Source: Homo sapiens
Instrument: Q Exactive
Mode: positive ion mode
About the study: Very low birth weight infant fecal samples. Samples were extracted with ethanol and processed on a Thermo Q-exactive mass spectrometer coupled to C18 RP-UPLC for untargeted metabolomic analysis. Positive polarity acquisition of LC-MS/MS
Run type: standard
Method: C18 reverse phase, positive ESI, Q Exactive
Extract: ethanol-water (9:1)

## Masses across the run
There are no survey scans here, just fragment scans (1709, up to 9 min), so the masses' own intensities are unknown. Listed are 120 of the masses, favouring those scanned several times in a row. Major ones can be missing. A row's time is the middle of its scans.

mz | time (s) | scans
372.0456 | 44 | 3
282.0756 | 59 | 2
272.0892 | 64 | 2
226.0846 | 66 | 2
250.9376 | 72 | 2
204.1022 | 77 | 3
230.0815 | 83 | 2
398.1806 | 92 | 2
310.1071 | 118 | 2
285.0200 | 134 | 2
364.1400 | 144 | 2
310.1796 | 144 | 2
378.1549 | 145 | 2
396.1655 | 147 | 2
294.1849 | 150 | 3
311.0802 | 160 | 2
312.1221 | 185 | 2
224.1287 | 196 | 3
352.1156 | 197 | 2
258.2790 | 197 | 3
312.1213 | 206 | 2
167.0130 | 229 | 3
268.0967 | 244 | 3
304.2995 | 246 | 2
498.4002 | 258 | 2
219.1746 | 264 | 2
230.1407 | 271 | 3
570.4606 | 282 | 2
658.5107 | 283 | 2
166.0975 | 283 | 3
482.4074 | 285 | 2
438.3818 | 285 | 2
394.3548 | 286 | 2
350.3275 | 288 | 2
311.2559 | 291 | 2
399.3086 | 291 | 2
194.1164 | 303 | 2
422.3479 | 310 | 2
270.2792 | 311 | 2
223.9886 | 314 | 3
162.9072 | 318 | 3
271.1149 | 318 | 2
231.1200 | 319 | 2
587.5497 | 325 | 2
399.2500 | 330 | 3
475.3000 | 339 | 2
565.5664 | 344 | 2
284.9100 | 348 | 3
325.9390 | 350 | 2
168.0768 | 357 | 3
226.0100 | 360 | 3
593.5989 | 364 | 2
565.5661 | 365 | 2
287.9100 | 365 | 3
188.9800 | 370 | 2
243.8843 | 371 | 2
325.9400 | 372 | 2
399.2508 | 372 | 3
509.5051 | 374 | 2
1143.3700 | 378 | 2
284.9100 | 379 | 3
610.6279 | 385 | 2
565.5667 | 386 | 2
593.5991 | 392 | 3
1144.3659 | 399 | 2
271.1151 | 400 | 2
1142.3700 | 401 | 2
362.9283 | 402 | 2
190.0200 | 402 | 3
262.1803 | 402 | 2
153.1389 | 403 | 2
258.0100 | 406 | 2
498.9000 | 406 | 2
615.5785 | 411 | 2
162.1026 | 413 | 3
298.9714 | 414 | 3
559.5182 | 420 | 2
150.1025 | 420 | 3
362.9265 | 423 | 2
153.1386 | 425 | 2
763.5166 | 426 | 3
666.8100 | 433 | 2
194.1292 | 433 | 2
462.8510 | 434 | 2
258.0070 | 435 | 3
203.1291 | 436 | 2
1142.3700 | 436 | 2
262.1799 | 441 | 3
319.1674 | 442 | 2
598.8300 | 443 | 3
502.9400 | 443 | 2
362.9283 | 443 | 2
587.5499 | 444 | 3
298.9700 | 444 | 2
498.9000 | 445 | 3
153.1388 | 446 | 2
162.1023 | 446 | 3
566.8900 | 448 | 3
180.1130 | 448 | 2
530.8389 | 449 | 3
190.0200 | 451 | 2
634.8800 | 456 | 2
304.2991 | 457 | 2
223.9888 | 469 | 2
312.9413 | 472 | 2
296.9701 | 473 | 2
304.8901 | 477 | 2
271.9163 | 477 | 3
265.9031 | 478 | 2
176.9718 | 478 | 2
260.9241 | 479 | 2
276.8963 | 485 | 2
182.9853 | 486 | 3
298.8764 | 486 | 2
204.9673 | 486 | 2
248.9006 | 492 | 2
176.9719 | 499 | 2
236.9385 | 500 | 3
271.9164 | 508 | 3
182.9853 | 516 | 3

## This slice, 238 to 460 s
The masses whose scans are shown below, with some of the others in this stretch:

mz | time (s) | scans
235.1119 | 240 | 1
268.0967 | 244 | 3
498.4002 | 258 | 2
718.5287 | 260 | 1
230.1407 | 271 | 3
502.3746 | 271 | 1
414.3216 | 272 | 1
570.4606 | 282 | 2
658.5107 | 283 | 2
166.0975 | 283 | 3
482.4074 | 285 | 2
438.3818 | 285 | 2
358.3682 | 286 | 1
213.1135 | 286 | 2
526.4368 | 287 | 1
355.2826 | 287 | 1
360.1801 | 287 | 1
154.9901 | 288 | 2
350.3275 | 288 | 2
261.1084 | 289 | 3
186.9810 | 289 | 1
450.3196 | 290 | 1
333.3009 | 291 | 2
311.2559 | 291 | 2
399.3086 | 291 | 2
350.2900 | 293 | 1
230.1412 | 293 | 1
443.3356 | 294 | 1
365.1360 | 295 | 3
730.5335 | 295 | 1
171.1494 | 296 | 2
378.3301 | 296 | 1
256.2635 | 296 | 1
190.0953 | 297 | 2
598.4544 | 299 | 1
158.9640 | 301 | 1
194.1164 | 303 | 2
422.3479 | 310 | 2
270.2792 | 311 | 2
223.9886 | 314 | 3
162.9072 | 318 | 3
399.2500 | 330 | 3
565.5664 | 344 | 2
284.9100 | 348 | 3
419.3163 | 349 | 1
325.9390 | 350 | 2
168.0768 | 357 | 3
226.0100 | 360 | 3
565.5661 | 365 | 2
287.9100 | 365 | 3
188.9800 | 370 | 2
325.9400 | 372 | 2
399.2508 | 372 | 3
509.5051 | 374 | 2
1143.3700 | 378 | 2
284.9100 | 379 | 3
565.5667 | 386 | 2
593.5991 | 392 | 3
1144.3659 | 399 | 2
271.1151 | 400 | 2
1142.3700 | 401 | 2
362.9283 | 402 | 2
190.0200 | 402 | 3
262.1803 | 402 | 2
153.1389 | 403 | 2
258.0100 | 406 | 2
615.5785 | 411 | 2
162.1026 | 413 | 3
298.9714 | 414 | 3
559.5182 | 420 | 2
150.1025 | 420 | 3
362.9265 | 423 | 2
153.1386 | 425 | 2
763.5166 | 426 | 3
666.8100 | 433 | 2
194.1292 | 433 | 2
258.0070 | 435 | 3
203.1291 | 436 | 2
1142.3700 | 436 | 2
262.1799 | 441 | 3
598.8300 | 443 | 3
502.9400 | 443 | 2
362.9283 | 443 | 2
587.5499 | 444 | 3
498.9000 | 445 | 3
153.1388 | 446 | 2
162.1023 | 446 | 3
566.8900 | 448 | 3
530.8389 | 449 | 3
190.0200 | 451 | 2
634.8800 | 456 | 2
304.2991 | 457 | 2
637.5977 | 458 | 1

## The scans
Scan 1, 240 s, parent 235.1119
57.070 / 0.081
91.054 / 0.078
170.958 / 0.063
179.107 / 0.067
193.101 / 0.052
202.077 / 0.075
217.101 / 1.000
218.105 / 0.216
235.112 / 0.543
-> Likely formula C17H14O ([M+H]+, ion C17H15O+). (p = 0.92).
Possible structures for C17H14O [M+H]+ (probability): CC(=O)C1c2ccccc2C=Cc2ccccc21, p=43%; CC12CC(=O)C(c3ccccc31)c1ccccc12, p=8%; CC(=O)C12CC(c3ccccc31)c1ccccc12, p=5%; CC(=O)c1ccccc1C1C=Cc2ccccc21 (in silico), p=3%; none of these, p=41%
Peak formulas, by exact mass: 235.112 = C17H15O+ precursor; 217.101 = C17H13+ (loss of H2O); 193.101 = C15H13+ (loss of C2H2O); 91.054 = C7H7+

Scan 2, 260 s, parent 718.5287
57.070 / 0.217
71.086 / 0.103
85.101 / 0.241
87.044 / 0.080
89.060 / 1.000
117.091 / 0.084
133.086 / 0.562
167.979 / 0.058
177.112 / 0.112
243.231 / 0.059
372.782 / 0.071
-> Likely formula C35H72O13 ([M+NH4]+, ion C35H76NO13+). (p = 0.98).
Possible structures for C35H72O13 [M+NH4]+ (probability): CCCCCCCCCCCOCCOCCOCCOCCOCCOCCOCCOCCOCCOCCOCCOCCO, p=48%; none of these, p=52%
Peak formulas, by exact mass: 243.231 = C15H31O2+; 177.112 = C8H17O4+; 133.086 = C6H13O3+; 117.091 = C6H13O2+; 89.060 = C4H9O2+; 87.044 = C4H7O2+; 85.101 = C6H13+; 71.086 = C5H11+; 57.070 = C4H9+

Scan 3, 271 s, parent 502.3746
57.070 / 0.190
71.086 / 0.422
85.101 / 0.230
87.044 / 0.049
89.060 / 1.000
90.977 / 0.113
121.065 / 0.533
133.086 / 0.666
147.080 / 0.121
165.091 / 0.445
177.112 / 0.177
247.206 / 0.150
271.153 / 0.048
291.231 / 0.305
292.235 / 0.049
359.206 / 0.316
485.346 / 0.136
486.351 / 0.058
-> The ion is C27H52NO7+. (p = 1.00). Likely class: Benzene and substituted derivatives.
Peak formulas, by exact mass: 485.346 = C27H49O7+ (loss of NH3); 359.206 = C18H31O7+; 271.153 = C14H23O5+; 247.206 = C17H27O+; 165.091 = C10H13O2+; 147.080 = C10H11O+; 121.065 = C8H9O+; 87.044 = C4H7O2+; 85.101 = C6H13+; 71.086 = C5H11+; 57.070 = C4H9+

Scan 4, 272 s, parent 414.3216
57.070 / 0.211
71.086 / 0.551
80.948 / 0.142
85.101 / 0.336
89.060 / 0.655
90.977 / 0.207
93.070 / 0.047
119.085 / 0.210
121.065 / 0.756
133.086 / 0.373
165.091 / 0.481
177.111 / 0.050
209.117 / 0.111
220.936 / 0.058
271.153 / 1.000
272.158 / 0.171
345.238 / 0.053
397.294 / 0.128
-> The ion is C23H44NO5+. (p = 1.00).
Peak formulas, by exact mass: 397.294 = C23H41O5+ (loss of NH3); 271.153 = C14H23O5+; 209.117 = C12H17O3+; 165.091 = C10H13O2+; 121.065 = C8H9O+; 119.085 = C9H11+; 93.070 = C7H9+; 85.101 = C6H13+; 71.086 = C5H11+; 57.070 = C4H9+

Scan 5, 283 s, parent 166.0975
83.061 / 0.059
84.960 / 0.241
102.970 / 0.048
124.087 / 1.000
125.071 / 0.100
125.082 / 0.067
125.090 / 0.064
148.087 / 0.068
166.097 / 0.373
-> Likely formula C8H11N3O ([M+H]+, ion C8H12N3O+). (p = 0.87).
Possible structures for C8H11N3O [M+H]+ (probability): N-(2,4-diaminophenyl)acetamide, CC(=O)Nc1ccc(N)cc1N, p=8%; CC(=O)Nc1cnc(C)nc1C (in silico), p=5%; N-(2,5-dimethylpyrimidin-4-yl)acetamide, CC(=O)Nc1nc(C)ncc1C (in silico), p=3%; none of these, p=84%
Peak formulas, by exact mass: 166.097 = C8H12N3O+ precursor; 148.087 = C8H10N3+ (loss of H2O); 125.071 = C6H9N2O+ (loss of C2H3N); 124.087 = C6H10N3+ (loss of C2H2O); 83.061 = C4H7N2+ (loss of C4H5NO)

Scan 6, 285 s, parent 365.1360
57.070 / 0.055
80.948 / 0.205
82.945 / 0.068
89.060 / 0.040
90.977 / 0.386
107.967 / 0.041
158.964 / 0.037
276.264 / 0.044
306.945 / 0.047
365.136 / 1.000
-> Tentative composition C20H22NaO5+. Another ion of the same compound would help confirm this.

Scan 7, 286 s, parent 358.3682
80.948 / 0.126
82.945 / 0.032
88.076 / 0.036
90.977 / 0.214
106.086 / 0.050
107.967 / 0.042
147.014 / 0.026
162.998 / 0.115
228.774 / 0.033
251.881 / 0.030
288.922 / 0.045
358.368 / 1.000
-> Tentative composition C22H48NO2+. This scan alone may not settle the call.

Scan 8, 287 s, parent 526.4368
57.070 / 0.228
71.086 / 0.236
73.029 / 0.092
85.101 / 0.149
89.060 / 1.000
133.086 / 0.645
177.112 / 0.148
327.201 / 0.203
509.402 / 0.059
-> Small ions: 89.060 C4H9O2+, 85.101 C6H13+, 73.029 C3H5O2+, 71.086 C5H11+, 57.070 C4H9+.

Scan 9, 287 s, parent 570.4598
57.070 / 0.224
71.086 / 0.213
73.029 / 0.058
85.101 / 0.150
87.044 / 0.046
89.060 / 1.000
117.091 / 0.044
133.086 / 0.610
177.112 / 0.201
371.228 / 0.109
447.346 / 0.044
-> Tentatively CCCCCCCCCCCCCOCCOCCOCCOCCOCCOCCOCCOCCO or a related isomer (C29H60O9, [M+NH4]+). (p = 0.54).
Peak formulas, by exact mass: 371.228 = C16H35O9+; 177.112 = C8H17O4+; 133.086 = C6H13O3+; 117.091 = C6H13O2+; 89.060 = C4H9O2+; 87.044 = C4H7O2+; 85.101 = C6H13+; 73.029 = C3H5O2+; 71.086 = C5H11+; 57.070 = C4H9+

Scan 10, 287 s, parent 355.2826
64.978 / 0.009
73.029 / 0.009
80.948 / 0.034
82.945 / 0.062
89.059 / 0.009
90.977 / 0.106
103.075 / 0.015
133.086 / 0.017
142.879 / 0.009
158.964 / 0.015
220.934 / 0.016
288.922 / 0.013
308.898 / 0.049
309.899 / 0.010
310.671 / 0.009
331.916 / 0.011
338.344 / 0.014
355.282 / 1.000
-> Small ions: 133.086 C6H13O3+, 103.075 C5H11O2+, 89.059 C4H9O2+, 73.029 C3H5O2+.

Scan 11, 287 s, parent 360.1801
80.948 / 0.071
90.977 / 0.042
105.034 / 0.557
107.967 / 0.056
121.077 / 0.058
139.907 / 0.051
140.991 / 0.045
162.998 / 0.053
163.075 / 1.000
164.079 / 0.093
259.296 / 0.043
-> Tentative composition C20H26NO5+. This scan alone may not settle the call. (p = 0.81).
Peak formulas, by exact mass: 163.075 = C10H11O2+; 105.034 = C7H5O+

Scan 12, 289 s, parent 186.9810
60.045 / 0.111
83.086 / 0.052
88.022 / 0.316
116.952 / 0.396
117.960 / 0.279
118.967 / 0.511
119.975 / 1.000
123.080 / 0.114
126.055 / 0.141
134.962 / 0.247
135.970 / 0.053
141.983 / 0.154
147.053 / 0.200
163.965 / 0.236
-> Reads as inorganic or metal-containing ion. (p = 0.80)

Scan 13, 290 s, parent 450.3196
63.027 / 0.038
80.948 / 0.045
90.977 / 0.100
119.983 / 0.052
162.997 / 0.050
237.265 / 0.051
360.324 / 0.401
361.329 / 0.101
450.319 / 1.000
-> Likely formula C24H45NO5 ([M+Na]+, ion C24H45NNaO5+). This scan alone may not settle the call. (p = 0.71).
Peak formulas, by exact mass: 450.319 = C24H45NNaO5+ precursor; 360.324 = C22H43NNaO+ (loss of C2H2O4)

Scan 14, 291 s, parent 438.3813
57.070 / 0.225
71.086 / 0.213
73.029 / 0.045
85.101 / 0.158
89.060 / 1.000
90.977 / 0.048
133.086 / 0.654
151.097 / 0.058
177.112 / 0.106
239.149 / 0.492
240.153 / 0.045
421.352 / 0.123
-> Likely formula C23H48O6 ([M+NH4]+, ion C23H52NO6+). (p = 0.89).
Possible structures for C23H48O6 [M+NH4]+ (probability): 2-[2-[2-[2-(2-tridecoxyethoxy)ethoxy]ethoxy]ethoxy]ethanol, CCCCCCCCCCCCCOCCOCCOCCOCCOCCO, p=13%; CCCCCCCCCCCC(C)OCCOCCOCCOCCOCCO (in silico), p=8%; CCCCCCCC(CCCCC)OCCOCCOCCOCCOCCO, p=3%; none of these, p=76%
Peak formulas, by exact mass: 421.352 = C23H49O6+ (loss of NH3); 239.149 = C10H23O6+; 151.097 = C6H15O4+; 85.101 = C6H13+; 73.029 = C3H5O2+; 71.086 = C5H11+; 57.070 = C4H9+

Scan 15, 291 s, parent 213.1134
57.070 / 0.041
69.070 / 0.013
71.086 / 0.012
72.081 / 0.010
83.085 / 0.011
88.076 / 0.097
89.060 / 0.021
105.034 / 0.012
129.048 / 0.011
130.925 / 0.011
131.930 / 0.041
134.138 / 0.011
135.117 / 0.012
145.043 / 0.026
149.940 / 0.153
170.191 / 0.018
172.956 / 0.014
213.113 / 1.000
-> Reads as inorganic or metal-containing ion. This scan alone may not settle the call. (p = 0.78)

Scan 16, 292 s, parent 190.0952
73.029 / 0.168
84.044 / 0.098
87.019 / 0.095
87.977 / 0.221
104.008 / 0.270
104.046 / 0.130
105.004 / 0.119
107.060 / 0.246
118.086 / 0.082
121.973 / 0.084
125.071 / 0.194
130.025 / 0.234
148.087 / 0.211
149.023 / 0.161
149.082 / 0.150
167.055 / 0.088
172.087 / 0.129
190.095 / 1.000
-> Small ions: 148.087 C8H10N3+, 118.086 C5H12NO2+, 107.060 C6H7N2+, 84.044 C4H6NO+.

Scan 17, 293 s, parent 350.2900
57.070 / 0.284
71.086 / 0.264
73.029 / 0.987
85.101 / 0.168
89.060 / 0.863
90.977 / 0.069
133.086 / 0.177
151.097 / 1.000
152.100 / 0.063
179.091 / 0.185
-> Likely formula C18H36O5 ([M+NH4]+, ion C18H40NO5+). (p = 0.86). Likely class: Carboxylic acids and derivatives.
Possible structures for C18H36O5 [M+NH4]+ (probability): CCCCCCCCCCCOCCOCCOCCOC=O (in silico), p=19%; none of these, p=81%
Peak formulas, by exact mass: 179.091 = C7H15O5+; 151.097 = C6H15O4+; 85.101 = C6H13+; 73.029 = C3H5O2+; 71.086 = C5H11+; 57.070 = C4H9+

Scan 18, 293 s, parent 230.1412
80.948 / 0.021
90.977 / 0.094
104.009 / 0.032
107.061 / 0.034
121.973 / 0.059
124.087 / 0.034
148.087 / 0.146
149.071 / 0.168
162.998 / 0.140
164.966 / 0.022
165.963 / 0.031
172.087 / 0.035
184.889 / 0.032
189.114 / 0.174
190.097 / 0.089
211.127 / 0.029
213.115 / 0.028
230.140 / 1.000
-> Tentative composition C12H16N5+. This scan alone may not settle the call.

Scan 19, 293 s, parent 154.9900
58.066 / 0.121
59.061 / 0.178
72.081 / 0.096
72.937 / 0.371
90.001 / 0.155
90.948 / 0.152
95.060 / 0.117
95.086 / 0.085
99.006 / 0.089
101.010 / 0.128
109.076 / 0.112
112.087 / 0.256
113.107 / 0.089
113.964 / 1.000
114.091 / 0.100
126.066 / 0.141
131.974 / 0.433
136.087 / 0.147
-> Likely iron adduct ion: FeC4H7N2O+. (p = 0.94)

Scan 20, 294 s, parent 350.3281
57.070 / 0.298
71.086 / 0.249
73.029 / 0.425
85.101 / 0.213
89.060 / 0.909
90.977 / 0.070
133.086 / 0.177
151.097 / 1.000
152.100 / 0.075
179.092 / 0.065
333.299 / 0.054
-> Tentatively 2-[2-(2-tridecoxyethoxy)ethoxy]ethanol, CCCCCCCCCCCCCOCCOCCOCCO or a related isomer (C19H40O4, [M+NH4]+). (p = 0.64).
Peak formulas, by exact mass: 333.299 = C19H41O4+ (loss of NH3); 151.097 = C6H15O4+; 85.101 = C6H13+; 73.029 = C3H5O2+; 71.086 = C5H11+; 57.070 = C4H9+

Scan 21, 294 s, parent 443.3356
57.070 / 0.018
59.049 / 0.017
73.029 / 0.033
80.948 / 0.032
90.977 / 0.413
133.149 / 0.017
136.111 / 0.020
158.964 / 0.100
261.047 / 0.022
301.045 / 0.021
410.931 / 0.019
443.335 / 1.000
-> Tentative composition C23H48NaO6+. Another ion of the same compound would help confirm this.

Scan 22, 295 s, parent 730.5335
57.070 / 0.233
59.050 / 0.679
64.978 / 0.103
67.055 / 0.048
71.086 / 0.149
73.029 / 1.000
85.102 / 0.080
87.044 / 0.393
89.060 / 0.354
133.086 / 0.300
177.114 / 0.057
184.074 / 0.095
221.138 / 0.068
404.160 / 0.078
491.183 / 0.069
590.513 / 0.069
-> Tentatively CCCCCCCCCCCCCC(=O)OCCOCCOCCOCCOCCOCCOCCOCCOCCOCCOCCO or a related isomer (C36H72O13, [M+NH4]+). This scan alone may not settle the call. (p = 0.57).
Peak formulas, by exact mass: 221.138 = C10H21O5+; 133.086 = C6H13O3+; 89.060 = C4H9O2+; 87.044 = C4H7O2+; 85.102 = C6H13+; 73.029 = C3H5O2+; 71.086 = C5H11+; 59.050 = C3H7O+; 57.070 = C4H9+

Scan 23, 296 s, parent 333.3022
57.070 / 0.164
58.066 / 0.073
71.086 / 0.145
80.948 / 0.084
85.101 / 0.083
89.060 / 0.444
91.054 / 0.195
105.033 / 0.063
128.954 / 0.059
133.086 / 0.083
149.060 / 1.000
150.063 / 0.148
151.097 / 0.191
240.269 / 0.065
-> Elutes with scan 20, and together they fit one molecule, C19H40O4, as [M+NH4]+ there and [M+H]+ here. That would make the ion C19H41O4+.

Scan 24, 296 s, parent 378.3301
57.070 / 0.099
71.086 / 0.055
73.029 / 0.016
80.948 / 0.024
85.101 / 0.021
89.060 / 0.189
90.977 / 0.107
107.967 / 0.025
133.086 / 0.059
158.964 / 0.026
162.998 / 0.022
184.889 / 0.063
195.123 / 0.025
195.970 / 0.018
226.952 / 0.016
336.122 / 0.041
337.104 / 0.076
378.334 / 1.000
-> Tentatively 2-[2-[2-(2-tridecoxyethoxy)ethoxy]ethoxy]ethanol, CCCCCCCCCCCCCOCCOCCOCCOCCO or a related isomer (C21H44O5, [M+H]+). What was isolated is the M+1 isotope of that ion. (p = 0.51)

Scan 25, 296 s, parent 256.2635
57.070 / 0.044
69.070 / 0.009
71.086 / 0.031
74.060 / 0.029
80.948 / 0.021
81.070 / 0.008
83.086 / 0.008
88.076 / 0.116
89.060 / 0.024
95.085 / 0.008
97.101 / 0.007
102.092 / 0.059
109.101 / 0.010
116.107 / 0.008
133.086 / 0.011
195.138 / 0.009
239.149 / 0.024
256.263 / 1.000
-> [M+H]+ of C16H33NO; probably Palmitamide, CCCCCCCCCCCCCCCC(N)=O or a near isomer. (p = 0.84).
Peak formulas, by exact mass: 256.263 = C16H34NO+ precursor; 116.107 = C6H14NO+; 109.101 = C8H13+; 102.092 = C5H12NO+; 97.101 = C7H13+; 95.085 = C7H11+; 88.076 = C4H10NO+; 83.086 = C6H11+; 81.070 = C6H9+; 74.060 = C3H8NO+; 71.086 = C5H11+; 69.070 = C5H9+; 57.070 = C4H9+

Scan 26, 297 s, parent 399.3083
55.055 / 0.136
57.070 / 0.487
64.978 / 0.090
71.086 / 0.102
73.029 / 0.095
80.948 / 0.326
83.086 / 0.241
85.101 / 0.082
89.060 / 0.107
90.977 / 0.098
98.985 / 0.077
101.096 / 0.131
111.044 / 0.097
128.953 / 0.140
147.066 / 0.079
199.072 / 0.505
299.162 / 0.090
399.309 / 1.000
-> The ion is C21H44NaO5+. Another ion of the same compound would help confirm this. (p = 0.98).
Peak formulas, by exact mass: 399.309 = C21H44NaO5+ precursor; 147.066 = C6H11O4+; 111.044 = C6H7O2+; 101.096 = C6H13O+; 85.101 = C6H13+; 83.086 = C6H11+; 73.029 = C3H5O2+; 71.086 = C5H11+; 57.070 = C4H9+; 55.055 = C4H7+

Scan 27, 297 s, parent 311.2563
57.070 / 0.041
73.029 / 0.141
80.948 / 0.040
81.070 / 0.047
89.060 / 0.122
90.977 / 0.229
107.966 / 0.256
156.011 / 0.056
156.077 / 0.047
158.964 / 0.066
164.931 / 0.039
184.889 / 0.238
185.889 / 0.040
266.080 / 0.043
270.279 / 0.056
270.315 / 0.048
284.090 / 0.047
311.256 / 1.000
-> Small ions: 89.060 C4H9O2+, 81.070 C6H9+, 73.029 C3H5O2+, 57.070 C4H9+.

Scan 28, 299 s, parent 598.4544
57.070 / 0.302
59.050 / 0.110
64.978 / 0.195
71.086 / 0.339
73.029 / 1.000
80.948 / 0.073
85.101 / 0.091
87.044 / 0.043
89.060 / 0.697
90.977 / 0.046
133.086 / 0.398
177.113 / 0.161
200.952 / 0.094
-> Tentative composition C30H64NO10+. (p = 0.60).
Possible structures for C30H60O10 [M+NH4]+ (probability): CCCCCCCCCCCCCC(=O)OCCOCCOCCOCCOCCOCCOCCOCCO, p=16%; CCCCCCCCCCCCOCCOCCOCCOCCOCCOCCOCCOCCOC(C)=O, p=3%; none of these, p=81%
Peak formulas, by exact mass: 177.113 = C8H17O4+; 133.086 = C6H13O3+; 89.060 = C4H9O2+; 87.044 = C4H7O2+; 85.101 = C6H13+; 73.029 = C3H5O2+; 71.086 = C5H11+; 59.050 = C3H7O+; 57.070 = C4H9+

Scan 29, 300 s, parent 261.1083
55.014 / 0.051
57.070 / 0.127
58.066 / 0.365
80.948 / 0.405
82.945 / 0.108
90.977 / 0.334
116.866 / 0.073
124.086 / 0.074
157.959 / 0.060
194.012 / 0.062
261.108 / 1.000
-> Small ions: 124.086 C6H10N3+, 58.066 C3H8N+, 57.070 C4H9+.

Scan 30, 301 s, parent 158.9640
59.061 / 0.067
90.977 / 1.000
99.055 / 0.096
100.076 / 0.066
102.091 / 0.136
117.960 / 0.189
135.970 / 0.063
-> No confident match or formula.

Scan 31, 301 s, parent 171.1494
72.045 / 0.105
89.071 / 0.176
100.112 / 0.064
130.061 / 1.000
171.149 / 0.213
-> Likely formula C9H18N2O ([M+H]+, ion C9H19N2O+). Much of the strong signal is not assigned to this ion.

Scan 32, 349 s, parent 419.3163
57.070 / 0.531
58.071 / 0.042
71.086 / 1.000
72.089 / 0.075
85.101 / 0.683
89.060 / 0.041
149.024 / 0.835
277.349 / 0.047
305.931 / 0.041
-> Formula C26H42O4 ([M+H]+), rings plus double bonds: 6. No structure assigned.
Peak formulas, by exact mass: 149.024 = C8H5O3+; 85.101 = C6H13+; 71.086 = C5H11+; 57.070 = C4H9+

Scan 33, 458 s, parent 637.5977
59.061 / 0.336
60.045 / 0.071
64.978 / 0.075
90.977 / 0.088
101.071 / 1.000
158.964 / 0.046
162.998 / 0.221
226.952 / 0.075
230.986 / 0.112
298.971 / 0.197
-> Small ions: 101.071 C4H9N2O+, 60.045 C2H6NO+, 59.061 C2H7N2+.

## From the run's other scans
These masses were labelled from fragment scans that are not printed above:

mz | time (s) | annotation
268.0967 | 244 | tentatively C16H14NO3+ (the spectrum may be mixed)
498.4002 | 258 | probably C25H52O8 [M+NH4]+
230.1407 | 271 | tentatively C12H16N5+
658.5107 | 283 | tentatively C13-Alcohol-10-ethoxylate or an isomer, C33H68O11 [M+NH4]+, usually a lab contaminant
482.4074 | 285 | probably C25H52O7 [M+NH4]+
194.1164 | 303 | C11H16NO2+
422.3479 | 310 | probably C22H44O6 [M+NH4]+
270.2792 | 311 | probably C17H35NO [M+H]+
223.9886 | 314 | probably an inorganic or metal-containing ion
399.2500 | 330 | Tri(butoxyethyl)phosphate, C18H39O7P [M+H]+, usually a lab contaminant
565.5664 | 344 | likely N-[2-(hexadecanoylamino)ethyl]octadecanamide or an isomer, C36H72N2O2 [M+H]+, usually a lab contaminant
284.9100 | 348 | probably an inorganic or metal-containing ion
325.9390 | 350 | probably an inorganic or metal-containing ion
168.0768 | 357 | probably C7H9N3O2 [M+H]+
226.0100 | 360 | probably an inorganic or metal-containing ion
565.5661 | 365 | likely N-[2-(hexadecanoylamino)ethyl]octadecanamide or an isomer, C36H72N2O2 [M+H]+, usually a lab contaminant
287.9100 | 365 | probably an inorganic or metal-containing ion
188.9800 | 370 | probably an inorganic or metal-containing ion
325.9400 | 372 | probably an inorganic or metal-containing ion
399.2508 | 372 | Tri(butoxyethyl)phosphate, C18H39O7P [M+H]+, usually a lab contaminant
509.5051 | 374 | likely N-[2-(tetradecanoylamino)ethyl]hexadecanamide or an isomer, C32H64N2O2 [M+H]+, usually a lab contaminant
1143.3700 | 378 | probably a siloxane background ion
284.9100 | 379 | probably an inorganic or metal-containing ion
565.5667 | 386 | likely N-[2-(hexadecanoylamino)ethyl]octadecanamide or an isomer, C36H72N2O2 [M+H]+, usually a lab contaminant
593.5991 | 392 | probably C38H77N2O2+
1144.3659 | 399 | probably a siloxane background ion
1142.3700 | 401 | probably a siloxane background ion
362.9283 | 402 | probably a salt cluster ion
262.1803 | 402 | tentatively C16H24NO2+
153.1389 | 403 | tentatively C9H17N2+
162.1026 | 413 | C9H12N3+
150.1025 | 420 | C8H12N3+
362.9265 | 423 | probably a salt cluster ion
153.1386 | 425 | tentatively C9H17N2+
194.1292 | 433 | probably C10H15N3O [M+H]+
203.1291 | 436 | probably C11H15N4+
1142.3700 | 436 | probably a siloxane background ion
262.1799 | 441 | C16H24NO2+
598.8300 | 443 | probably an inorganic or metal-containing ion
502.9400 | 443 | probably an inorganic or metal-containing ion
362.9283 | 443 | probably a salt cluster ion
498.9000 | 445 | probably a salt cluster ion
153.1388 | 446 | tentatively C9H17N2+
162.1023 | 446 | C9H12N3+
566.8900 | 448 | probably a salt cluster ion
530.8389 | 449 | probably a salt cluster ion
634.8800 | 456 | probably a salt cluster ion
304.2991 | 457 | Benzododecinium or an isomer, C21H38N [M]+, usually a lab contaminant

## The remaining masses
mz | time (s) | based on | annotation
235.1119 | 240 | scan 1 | probably C17H14O [M+H]+
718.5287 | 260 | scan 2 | probably C35H72O13 [M+NH4]+
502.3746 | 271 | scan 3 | C27H52NO7+, in a PEG-type series, so probably a contaminant
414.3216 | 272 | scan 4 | C23H44NO5+, in a PEG-type series, so probably a contaminant
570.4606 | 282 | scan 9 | tentatively CCCCCCCCCCCCCOCCOCCOCCOCCOCCOCCOCCOCCO or an isomer, C29H60O9 [M+NH4]+, usually a lab contaminant
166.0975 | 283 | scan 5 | probably C8H11N3O [M+H]+
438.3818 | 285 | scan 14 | probably C23H48O6 [M+NH4]+
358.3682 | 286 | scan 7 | tentatively C22H48NO2+
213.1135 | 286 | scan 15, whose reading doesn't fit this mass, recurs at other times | unassigned (perhaps background, or a peak's tail)
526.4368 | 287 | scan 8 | unassigned
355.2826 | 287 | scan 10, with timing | probably [M+Na]+ of the molecule that gives 350.3275 (tentatively 2-[2-(2-tridecoxyethoxy)ethoxy]ethanol or an isomer), usually a lab contaminant
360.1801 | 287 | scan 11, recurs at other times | tentatively C20H26NO5+ (perhaps background, or a peak's tail)
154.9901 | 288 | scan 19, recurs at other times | probably an iron adduct ion (perhaps background, or a peak's tail)
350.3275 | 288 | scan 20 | tentatively 2-[2-(2-tridecoxyethoxy)ethoxy]ethanol or an isomer, C19H40O4 [M+NH4]+, usually a lab contaminant
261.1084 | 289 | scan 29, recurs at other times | unassigned (perhaps background, or a peak's tail)
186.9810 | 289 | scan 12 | probably an inorganic or metal-containing ion
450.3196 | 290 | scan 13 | probably C24H45NO5 [M+Na]+
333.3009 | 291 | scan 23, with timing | probably [M+H]+ of the molecule that gives 350.3275 (tentatively 2-[2-(2-tridecoxyethoxy)ethoxy]ethanol or an isomer), usually a lab contaminant
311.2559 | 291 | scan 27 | unassigned
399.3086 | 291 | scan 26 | probably C21H44NaO5+
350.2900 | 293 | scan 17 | probably C18H36O5 [M+NH4]+
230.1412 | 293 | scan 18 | tentatively C12H16N5+
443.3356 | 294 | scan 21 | tentatively C23H48NaO6+
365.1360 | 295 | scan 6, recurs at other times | tentatively C20H22NaO5+ (perhaps background, or a peak's tail)
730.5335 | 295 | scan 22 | tentatively CCCCCCCCCCCCCC(=O)OCCOCCOCCOCCOCCOCCOCCOCCOCCOCCOCCO or an isomer, C36H72O13 [M+NH4]+, usually a lab contaminant
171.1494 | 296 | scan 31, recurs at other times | probably C9H18N2O [M+H]+ (the spectrum may be mixed) (perhaps background, or a peak's tail)
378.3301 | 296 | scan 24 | perhaps an isotope peak of C21H45O5+
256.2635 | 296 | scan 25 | likely Palmitamide or an isomer, C16H33NO [M+H]+, usually a lab contaminant
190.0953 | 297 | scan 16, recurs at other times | unassigned (perhaps background, or a peak's tail)
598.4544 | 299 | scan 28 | tentatively C30H64NO10+
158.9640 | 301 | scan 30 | unassigned
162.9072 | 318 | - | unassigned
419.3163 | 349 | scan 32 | probably C26H42O4 [M+H]+
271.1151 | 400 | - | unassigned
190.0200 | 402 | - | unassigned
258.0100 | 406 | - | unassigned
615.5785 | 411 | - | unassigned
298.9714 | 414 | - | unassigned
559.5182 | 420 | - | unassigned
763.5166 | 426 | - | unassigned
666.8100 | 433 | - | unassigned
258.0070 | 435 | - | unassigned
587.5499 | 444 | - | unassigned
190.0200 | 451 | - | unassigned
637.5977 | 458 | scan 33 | unassigned

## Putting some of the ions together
- At 288 s, 3 masses probably come from one molecule, tentatively 2-[2-(2-tridecoxyethoxy)ethoxy]ethanol or an isomer (C19H40O4), usually a lab contaminant: 350.3275 [M+NH4]+, 333.3009 [M+H]+ and 355.2826 [M+Na]+.